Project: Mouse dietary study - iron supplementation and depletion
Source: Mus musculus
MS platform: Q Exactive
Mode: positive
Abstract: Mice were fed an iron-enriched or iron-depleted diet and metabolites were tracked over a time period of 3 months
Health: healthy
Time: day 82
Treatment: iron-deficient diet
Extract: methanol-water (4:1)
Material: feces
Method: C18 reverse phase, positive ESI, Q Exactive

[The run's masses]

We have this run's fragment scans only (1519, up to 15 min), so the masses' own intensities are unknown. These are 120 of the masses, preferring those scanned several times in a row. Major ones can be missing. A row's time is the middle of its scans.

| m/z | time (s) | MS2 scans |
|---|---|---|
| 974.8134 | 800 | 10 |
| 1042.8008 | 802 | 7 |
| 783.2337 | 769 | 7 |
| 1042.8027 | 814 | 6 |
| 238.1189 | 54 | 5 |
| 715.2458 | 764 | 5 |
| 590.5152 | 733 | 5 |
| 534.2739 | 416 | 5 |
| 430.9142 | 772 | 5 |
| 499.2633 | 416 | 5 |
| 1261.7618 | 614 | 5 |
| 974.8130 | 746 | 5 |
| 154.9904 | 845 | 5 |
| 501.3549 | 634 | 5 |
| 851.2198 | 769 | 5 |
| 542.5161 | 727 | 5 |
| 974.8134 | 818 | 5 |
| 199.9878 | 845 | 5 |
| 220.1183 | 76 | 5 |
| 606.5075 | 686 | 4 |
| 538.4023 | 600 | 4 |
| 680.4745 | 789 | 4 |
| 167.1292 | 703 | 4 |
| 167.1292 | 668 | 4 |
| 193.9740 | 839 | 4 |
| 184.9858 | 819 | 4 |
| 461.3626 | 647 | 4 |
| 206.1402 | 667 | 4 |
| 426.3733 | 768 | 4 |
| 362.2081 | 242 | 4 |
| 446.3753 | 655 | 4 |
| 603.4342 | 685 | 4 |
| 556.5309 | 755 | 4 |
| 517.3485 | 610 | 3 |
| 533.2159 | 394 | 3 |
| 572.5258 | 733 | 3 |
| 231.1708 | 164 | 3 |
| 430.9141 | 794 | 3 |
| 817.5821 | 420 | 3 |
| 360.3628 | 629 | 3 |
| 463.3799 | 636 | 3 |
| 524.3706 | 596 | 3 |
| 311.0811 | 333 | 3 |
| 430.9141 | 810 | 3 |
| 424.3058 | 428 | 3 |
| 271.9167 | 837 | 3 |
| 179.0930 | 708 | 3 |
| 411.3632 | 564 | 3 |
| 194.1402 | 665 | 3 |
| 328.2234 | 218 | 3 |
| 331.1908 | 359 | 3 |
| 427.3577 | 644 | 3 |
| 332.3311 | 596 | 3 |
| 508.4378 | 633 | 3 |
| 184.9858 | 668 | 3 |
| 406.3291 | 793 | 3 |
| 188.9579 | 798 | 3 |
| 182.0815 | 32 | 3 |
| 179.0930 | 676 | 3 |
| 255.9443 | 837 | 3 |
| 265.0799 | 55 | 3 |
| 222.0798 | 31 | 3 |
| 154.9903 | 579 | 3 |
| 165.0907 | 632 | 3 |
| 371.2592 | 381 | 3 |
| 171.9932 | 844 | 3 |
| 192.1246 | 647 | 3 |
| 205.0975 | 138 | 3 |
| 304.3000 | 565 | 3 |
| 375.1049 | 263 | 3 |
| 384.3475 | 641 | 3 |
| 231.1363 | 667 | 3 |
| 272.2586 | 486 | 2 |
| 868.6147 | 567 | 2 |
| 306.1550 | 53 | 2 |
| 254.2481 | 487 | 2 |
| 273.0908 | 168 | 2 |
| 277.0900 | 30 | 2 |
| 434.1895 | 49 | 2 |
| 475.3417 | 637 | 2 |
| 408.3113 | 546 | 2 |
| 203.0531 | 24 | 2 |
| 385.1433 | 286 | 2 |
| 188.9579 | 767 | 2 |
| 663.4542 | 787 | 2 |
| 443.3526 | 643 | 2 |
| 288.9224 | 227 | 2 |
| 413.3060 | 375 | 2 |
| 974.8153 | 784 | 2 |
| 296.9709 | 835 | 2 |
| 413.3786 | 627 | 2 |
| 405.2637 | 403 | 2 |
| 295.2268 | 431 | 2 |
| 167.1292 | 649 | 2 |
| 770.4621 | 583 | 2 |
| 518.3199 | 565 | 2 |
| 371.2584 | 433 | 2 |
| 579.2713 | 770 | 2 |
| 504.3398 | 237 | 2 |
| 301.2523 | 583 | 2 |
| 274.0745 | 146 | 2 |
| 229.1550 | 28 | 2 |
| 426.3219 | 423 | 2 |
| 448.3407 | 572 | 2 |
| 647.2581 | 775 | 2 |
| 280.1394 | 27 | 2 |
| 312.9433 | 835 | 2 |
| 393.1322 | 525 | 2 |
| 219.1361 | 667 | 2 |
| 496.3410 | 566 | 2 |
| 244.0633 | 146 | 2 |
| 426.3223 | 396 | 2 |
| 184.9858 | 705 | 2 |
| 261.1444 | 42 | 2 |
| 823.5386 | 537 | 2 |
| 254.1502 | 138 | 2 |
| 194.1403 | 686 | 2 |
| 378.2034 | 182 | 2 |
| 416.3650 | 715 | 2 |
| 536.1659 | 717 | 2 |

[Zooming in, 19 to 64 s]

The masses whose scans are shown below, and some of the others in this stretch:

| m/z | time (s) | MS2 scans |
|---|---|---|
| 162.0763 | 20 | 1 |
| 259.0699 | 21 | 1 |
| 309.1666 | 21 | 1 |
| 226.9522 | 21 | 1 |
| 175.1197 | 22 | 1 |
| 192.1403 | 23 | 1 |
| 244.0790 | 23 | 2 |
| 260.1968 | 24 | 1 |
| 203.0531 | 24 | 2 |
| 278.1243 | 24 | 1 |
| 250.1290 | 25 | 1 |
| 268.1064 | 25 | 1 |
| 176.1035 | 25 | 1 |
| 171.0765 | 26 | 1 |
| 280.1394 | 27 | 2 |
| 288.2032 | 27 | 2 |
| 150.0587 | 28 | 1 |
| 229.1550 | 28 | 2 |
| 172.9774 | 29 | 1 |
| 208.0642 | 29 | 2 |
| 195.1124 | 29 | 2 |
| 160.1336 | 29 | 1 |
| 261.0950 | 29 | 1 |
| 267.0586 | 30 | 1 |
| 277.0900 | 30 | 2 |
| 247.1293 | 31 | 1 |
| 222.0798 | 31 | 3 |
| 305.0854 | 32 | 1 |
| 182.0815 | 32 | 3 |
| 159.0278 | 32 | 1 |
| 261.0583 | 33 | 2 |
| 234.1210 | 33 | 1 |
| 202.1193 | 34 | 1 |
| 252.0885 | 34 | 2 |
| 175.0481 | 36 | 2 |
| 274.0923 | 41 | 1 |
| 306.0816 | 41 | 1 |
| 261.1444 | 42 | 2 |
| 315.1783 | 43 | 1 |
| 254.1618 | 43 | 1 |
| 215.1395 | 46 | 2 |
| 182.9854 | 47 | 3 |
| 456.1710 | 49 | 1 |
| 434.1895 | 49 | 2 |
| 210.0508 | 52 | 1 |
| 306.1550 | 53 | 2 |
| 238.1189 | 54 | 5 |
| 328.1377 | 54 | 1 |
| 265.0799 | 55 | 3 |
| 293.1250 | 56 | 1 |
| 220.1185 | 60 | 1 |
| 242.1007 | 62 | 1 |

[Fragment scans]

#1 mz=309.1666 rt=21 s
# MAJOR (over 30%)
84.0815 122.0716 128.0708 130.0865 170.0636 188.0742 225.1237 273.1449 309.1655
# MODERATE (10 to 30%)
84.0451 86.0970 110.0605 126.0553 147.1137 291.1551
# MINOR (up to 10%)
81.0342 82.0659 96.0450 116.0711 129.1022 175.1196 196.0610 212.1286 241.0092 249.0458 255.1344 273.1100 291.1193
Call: Neutral losses: 2 H2O to 273.1449, C6H10O5 to 147.1137. Ion C12H25N2O7+, likely [M+H]+ of C12H24N2O7; structure open. Estimated probability 0.94.
Candidates for C12H24N2O7 [M+H]+, with the chance of each:
- fructosyl-lysine, NC(CCCCNCC(=O)C(O)C(O)C(O)CO)C(=O)O 0.34
- NCCCCC(NCC(=O)C(O)C(O)C(O)CO)C(=O)O 0.06
- something else 0.60

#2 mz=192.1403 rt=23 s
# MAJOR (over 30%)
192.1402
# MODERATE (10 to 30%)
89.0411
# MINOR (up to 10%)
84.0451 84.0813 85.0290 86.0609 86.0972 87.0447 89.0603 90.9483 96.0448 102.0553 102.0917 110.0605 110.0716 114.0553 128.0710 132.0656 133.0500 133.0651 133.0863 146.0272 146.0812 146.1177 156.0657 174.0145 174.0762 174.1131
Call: Low-mass fragments fit 110.0605 C6H8NO+, 86.0972 C5H12N+, 86.0609 C4H8NO+, 84.0813 C5H10N+, 84.0451 C4H6NO+.

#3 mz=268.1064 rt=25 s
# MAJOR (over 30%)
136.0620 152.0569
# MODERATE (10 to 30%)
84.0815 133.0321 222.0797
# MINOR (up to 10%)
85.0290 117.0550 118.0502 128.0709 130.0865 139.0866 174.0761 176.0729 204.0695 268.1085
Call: Low-mass fragments fit 130.0865 C6H12NO2+, 84.0815 C5H10N+.

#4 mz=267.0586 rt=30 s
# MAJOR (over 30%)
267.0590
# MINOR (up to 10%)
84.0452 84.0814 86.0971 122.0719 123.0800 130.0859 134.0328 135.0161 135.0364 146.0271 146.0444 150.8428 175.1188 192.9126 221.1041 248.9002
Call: Neutral losses: C5H8O4 to 135.0161. Low-mass fragments fit 84.0814 C5H10N+, 84.0452 C4H6NO+.

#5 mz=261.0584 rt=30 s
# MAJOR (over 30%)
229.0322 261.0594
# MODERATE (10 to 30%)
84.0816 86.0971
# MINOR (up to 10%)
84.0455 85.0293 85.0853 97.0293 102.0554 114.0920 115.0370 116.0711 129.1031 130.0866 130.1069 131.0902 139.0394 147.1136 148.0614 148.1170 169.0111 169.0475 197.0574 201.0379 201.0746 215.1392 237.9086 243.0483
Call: Neutral losses: H2O to 243.0483, CH4O to 229.0322.

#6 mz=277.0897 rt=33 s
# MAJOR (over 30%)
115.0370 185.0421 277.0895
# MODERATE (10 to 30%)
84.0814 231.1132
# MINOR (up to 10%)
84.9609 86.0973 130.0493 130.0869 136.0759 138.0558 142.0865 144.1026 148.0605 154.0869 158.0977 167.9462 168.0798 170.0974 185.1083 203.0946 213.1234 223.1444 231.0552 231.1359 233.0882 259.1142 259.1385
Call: Neutral losses: C6H10O5 to 115.0370. Low-mass fragments fit 154.0869 C8H12NO2+, 138.0558 C7H8NO2+, 130.0869 C6H12NO2+, 86.0973 C5H12N+, 84.0814 C5H10N+.

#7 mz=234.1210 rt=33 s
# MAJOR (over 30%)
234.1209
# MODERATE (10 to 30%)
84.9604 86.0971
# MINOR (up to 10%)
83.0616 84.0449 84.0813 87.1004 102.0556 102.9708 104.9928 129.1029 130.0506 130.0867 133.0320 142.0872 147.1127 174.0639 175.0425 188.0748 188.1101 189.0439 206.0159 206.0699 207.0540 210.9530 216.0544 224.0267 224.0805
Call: Ion formula probably C10H17N3NaO2+. Another ion of the same compound would help confirm this.

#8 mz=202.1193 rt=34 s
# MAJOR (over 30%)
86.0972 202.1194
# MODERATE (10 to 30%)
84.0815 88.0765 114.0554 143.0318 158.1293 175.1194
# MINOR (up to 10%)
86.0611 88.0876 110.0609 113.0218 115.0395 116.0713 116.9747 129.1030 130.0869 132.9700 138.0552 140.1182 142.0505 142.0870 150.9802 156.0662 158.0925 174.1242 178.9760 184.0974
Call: Neutral losses: CO to 174.1242, CO2 to 158.1293. Assigned ions: 88.0765 C4H10NO+, 86.0972 C5H12N+. Ion C8H16N3O3+, likely [M+H]+ of C8H15N3O3; structure open. Estimated probability 0.79.

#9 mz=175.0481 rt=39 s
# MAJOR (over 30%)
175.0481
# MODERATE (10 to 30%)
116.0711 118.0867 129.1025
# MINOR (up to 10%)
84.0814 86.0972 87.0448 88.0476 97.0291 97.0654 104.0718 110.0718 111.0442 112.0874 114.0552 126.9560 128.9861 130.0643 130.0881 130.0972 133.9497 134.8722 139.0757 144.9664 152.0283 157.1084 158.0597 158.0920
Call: The ion is C7H8N2NaO2+. Another ion of the same compound would help confirm this.

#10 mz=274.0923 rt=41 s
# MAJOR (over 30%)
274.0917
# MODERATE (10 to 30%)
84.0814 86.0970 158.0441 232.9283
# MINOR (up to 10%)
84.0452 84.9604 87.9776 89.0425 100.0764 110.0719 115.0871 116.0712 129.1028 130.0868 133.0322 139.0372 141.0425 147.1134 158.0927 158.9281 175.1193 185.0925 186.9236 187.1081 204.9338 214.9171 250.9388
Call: Reads as inorganic or metal-containing ion. A better scan would help confirm this. Estimated probability 0.66.

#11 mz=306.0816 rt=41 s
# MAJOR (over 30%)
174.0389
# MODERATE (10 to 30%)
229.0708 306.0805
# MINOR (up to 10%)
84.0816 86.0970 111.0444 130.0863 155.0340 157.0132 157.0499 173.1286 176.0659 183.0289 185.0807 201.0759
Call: Neutral losses: C5H8O4 to 174.0389. Ion C10H13N5NaO5+, likely [M+Na]+ of C10H13N5O5; structure open. A better scan would help confirm this. Estimated probability 0.88.
Candidates for C10H13N5O5 [M+Na]+, with the chance of each:
- Guanosine, Nc1nc2c(ncn2C2OC(CO)C(O)C2O)c(=O)[nH]1 0.23
- something else 0.77

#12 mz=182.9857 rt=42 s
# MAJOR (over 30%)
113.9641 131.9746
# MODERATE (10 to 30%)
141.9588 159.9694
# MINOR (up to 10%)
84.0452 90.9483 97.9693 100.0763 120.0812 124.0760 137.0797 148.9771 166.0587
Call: Reads as inorganic or metal-containing ion. Estimated probability 0.80.

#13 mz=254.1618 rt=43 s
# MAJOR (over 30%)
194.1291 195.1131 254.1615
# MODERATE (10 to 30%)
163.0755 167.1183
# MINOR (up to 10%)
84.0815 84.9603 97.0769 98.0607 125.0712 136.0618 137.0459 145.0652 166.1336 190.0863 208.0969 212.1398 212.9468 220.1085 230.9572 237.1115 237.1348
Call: Neutral losses: NH3 to 237.1348. [M+H]+ of C11H19N5O2; a weak lead is Verpacamide A, NC(N)=NCCCC1NC(=O)C2CCCN2C1=O or something close to it. Estimated probability 0.56. Likely class: Carboxylic acids and derivatives.

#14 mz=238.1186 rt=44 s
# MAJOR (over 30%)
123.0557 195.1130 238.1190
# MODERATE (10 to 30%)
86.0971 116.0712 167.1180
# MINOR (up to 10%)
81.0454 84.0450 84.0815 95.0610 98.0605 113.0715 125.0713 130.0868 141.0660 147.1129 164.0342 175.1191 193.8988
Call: Neutral losses: HNCO to 195.1130. Ion C11H16N3O3+, likely [M+H]+ of C11H15N3O3; structure open. Estimated probability 0.81. Likely class: Carboxylic acids and derivatives.
Candidates for C11H15N3O3 [M+H]+, with the chance of each:
- O=C(O)C1CCCN1C(=O)CCc1c[nH]cn1 (in silico) 0.20
- something else 0.80

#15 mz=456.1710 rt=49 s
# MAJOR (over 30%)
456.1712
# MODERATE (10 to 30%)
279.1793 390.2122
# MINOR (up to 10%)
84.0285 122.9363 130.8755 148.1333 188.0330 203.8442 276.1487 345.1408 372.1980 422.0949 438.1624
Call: Neutral losses: H2O to 438.1624. Ion C17H31N5NaO4S2+, likely [M+Na]+ of C17H31N5O4S2; structure open. Another ion of the same compound would help confirm this. Estimated probability 0.81.

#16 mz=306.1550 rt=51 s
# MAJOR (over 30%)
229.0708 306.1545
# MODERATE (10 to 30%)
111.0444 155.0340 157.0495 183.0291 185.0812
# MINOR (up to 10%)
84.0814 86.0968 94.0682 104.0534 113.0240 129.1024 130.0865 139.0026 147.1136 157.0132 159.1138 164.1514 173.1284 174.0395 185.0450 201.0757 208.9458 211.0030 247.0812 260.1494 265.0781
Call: Ion formula probably C13H24NO7+. A better scan would help confirm this. Estimated probability 0.79.

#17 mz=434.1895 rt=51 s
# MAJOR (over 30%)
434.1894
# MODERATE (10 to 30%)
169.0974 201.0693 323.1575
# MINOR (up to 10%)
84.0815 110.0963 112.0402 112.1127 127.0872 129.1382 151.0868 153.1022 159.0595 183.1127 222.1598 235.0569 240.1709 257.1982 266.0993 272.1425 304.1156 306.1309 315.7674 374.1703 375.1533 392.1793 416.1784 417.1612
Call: Elutes with scan 15, and the two masses fit one molecule, C17H31N5O4S2, as [M+Na]+ there and [M+H]+ here. The ion is then C17H32N5O4S2+.

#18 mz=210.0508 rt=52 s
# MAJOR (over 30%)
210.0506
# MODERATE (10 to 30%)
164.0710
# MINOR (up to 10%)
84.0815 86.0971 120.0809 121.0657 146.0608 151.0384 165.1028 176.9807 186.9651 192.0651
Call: Not annotated.

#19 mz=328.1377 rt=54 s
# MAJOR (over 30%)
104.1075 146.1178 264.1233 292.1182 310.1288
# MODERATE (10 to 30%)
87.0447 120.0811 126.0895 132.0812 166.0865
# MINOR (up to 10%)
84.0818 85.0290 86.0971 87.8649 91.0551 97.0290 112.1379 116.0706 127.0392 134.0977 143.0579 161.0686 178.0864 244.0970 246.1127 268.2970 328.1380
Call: Neutral losses: H2O to 310.1288, 2 H2O to 292.1182, CH2O2 + H2O to 264.1233. Formula candidates: C15H22NO7+, score 0.82. The first would be C15H21NO7 as [M+H]+. Under C15H22NO7+: peaks explained: 310.1288 C15H20NO6+, 292.1182 C15H18NO5+, 146.1178 C7H16NO2+, 104.1075 C5H14NO+. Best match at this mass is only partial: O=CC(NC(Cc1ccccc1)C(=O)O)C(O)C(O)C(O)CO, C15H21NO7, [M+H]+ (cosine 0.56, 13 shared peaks).

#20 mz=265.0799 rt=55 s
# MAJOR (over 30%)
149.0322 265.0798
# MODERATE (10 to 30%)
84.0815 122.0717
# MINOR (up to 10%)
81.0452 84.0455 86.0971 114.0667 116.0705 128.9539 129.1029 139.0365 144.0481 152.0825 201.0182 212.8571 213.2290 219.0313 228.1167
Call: [M+Na]+ of C10H14N2O5; best candidate, uncertain: Thymidine, Cc1cn(C2CC(O)C(CO)O2)c(=O)[nH]c1=O. Estimated probability 0.63. Likely class: Pyrimidine nucleosides. A better scan would help confirm this.
Candidates for C10H14N2O5 [M+Na]+, with the chance of each:
- Thymidine, Cc1cn(C2CC(O)C(CO)O2)c(=O)[nH]c1=O 0.63
- Cc1cn(C2OCC(O)C2CO)c(=O)nc1O 0.04
- something else 0.33

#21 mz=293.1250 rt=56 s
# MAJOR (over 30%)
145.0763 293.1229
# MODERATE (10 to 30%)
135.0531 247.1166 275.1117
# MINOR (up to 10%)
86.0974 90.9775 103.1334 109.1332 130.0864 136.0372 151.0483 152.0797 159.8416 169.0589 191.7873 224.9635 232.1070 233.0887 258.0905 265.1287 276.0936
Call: Ion formula probably C11H18N4NaO4+. Estimated probability 0.60.

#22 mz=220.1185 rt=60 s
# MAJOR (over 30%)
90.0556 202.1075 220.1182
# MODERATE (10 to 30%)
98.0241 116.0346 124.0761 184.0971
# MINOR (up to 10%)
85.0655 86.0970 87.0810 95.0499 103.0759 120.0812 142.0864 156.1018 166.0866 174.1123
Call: The precursor loses H2O (water) to 202.1075, H4O2 (two waters) to 184.0971. [M+H]+, C9H17NO5, CC(C)(CO)C(O)C(=O)NCCC(=O)O, pantothenic acid [level 2]

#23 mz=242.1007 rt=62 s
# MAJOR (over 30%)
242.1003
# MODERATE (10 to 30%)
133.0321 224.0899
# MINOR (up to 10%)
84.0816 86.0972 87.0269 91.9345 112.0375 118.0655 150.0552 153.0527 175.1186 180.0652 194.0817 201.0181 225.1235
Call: Elutes with scan 22, and the two masses fit one molecule, C9H17NO5, as [M+H]+ there and [M+Na]+ here. The ion is then C9H17NNaO5+.

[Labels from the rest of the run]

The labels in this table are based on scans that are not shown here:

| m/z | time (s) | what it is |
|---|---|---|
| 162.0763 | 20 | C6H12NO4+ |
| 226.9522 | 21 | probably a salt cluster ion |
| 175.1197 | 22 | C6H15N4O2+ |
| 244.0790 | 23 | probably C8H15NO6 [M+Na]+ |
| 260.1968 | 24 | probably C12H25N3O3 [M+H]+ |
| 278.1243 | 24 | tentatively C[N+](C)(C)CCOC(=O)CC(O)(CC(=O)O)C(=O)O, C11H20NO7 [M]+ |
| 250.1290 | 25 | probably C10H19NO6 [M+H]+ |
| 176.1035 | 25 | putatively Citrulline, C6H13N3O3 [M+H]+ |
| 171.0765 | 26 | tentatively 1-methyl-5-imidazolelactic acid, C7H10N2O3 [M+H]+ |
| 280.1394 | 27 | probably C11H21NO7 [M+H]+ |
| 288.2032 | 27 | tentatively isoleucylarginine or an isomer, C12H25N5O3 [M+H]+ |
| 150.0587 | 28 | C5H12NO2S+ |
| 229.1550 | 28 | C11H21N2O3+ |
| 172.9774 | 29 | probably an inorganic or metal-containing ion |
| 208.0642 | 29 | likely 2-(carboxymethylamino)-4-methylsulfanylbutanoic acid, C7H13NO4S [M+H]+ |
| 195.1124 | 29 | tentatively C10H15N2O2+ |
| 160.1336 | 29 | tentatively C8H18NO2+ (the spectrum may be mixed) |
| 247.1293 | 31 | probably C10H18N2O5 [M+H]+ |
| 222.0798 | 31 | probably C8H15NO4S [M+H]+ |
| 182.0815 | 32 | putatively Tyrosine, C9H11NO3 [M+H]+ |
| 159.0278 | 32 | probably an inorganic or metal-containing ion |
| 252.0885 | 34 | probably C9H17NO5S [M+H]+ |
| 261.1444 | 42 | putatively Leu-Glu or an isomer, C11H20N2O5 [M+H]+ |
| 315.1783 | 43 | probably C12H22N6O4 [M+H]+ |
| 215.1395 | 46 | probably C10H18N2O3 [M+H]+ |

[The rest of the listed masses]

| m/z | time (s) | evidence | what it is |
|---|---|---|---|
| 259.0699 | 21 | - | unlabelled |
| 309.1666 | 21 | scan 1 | probably C12H24N2O7 [M+H]+ |
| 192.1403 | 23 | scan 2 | unlabelled |
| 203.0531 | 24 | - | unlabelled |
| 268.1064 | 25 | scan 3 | unlabelled |
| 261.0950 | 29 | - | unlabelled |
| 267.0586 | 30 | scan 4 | unlabelled |
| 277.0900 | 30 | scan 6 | unlabelled |
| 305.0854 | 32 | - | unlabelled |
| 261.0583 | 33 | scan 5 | unlabelled |
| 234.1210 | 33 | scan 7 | tentatively C10H17N3NaO2+ |
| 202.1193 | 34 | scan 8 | probably C8H15N3O3 [M+H]+ |
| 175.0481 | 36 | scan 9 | probably C7H8N2NaO2+ |
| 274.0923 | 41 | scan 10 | probably an inorganic or metal-containing ion |
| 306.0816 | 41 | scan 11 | probably C10H13N5O5 [M+Na]+ |
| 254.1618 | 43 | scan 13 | tentatively Verpacamide A or an isomer, C11H19N5O2 [M+H]+ |
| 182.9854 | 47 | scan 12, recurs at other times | probably an inorganic or metal-containing ion (perhaps background, or a peak's tail) |
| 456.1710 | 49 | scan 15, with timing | probably [M+Na]+ of the molecule that gives 434.1895 (C17H31N5O4S2) |
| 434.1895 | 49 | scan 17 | probably C17H31N5O4S2 [M+H]+ |
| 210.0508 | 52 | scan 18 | unlabelled |
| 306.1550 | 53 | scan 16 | tentatively C13H24NO7+ |
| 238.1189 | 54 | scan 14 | probably C11H15N3O3 [M+H]+ |
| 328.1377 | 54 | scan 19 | unlabelled |
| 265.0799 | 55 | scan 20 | tentatively Thymidine, C10H14N2O5 [M+Na]+ |
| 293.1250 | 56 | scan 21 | tentatively C11H18N4NaO4+ |
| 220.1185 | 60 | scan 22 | putatively pantothenic acid, C9H17NO5 [M+H]+ |
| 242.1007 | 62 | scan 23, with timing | probably [M+Na]+ of the molecule that gives 220.1185 (putatively pantothenic acid) |

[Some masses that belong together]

- At 49 s, 2 masses probably come from one molecule, C17H31N5O4S2: 434.1895 [M+H]+ and 456.1710 [M+Na]+.
- At 60 s, 2 masses probably come from one molecule, putatively pantothenic acid (C9H17NO5): 220.1185 [M+H]+ and 242.1007 [M+Na]+.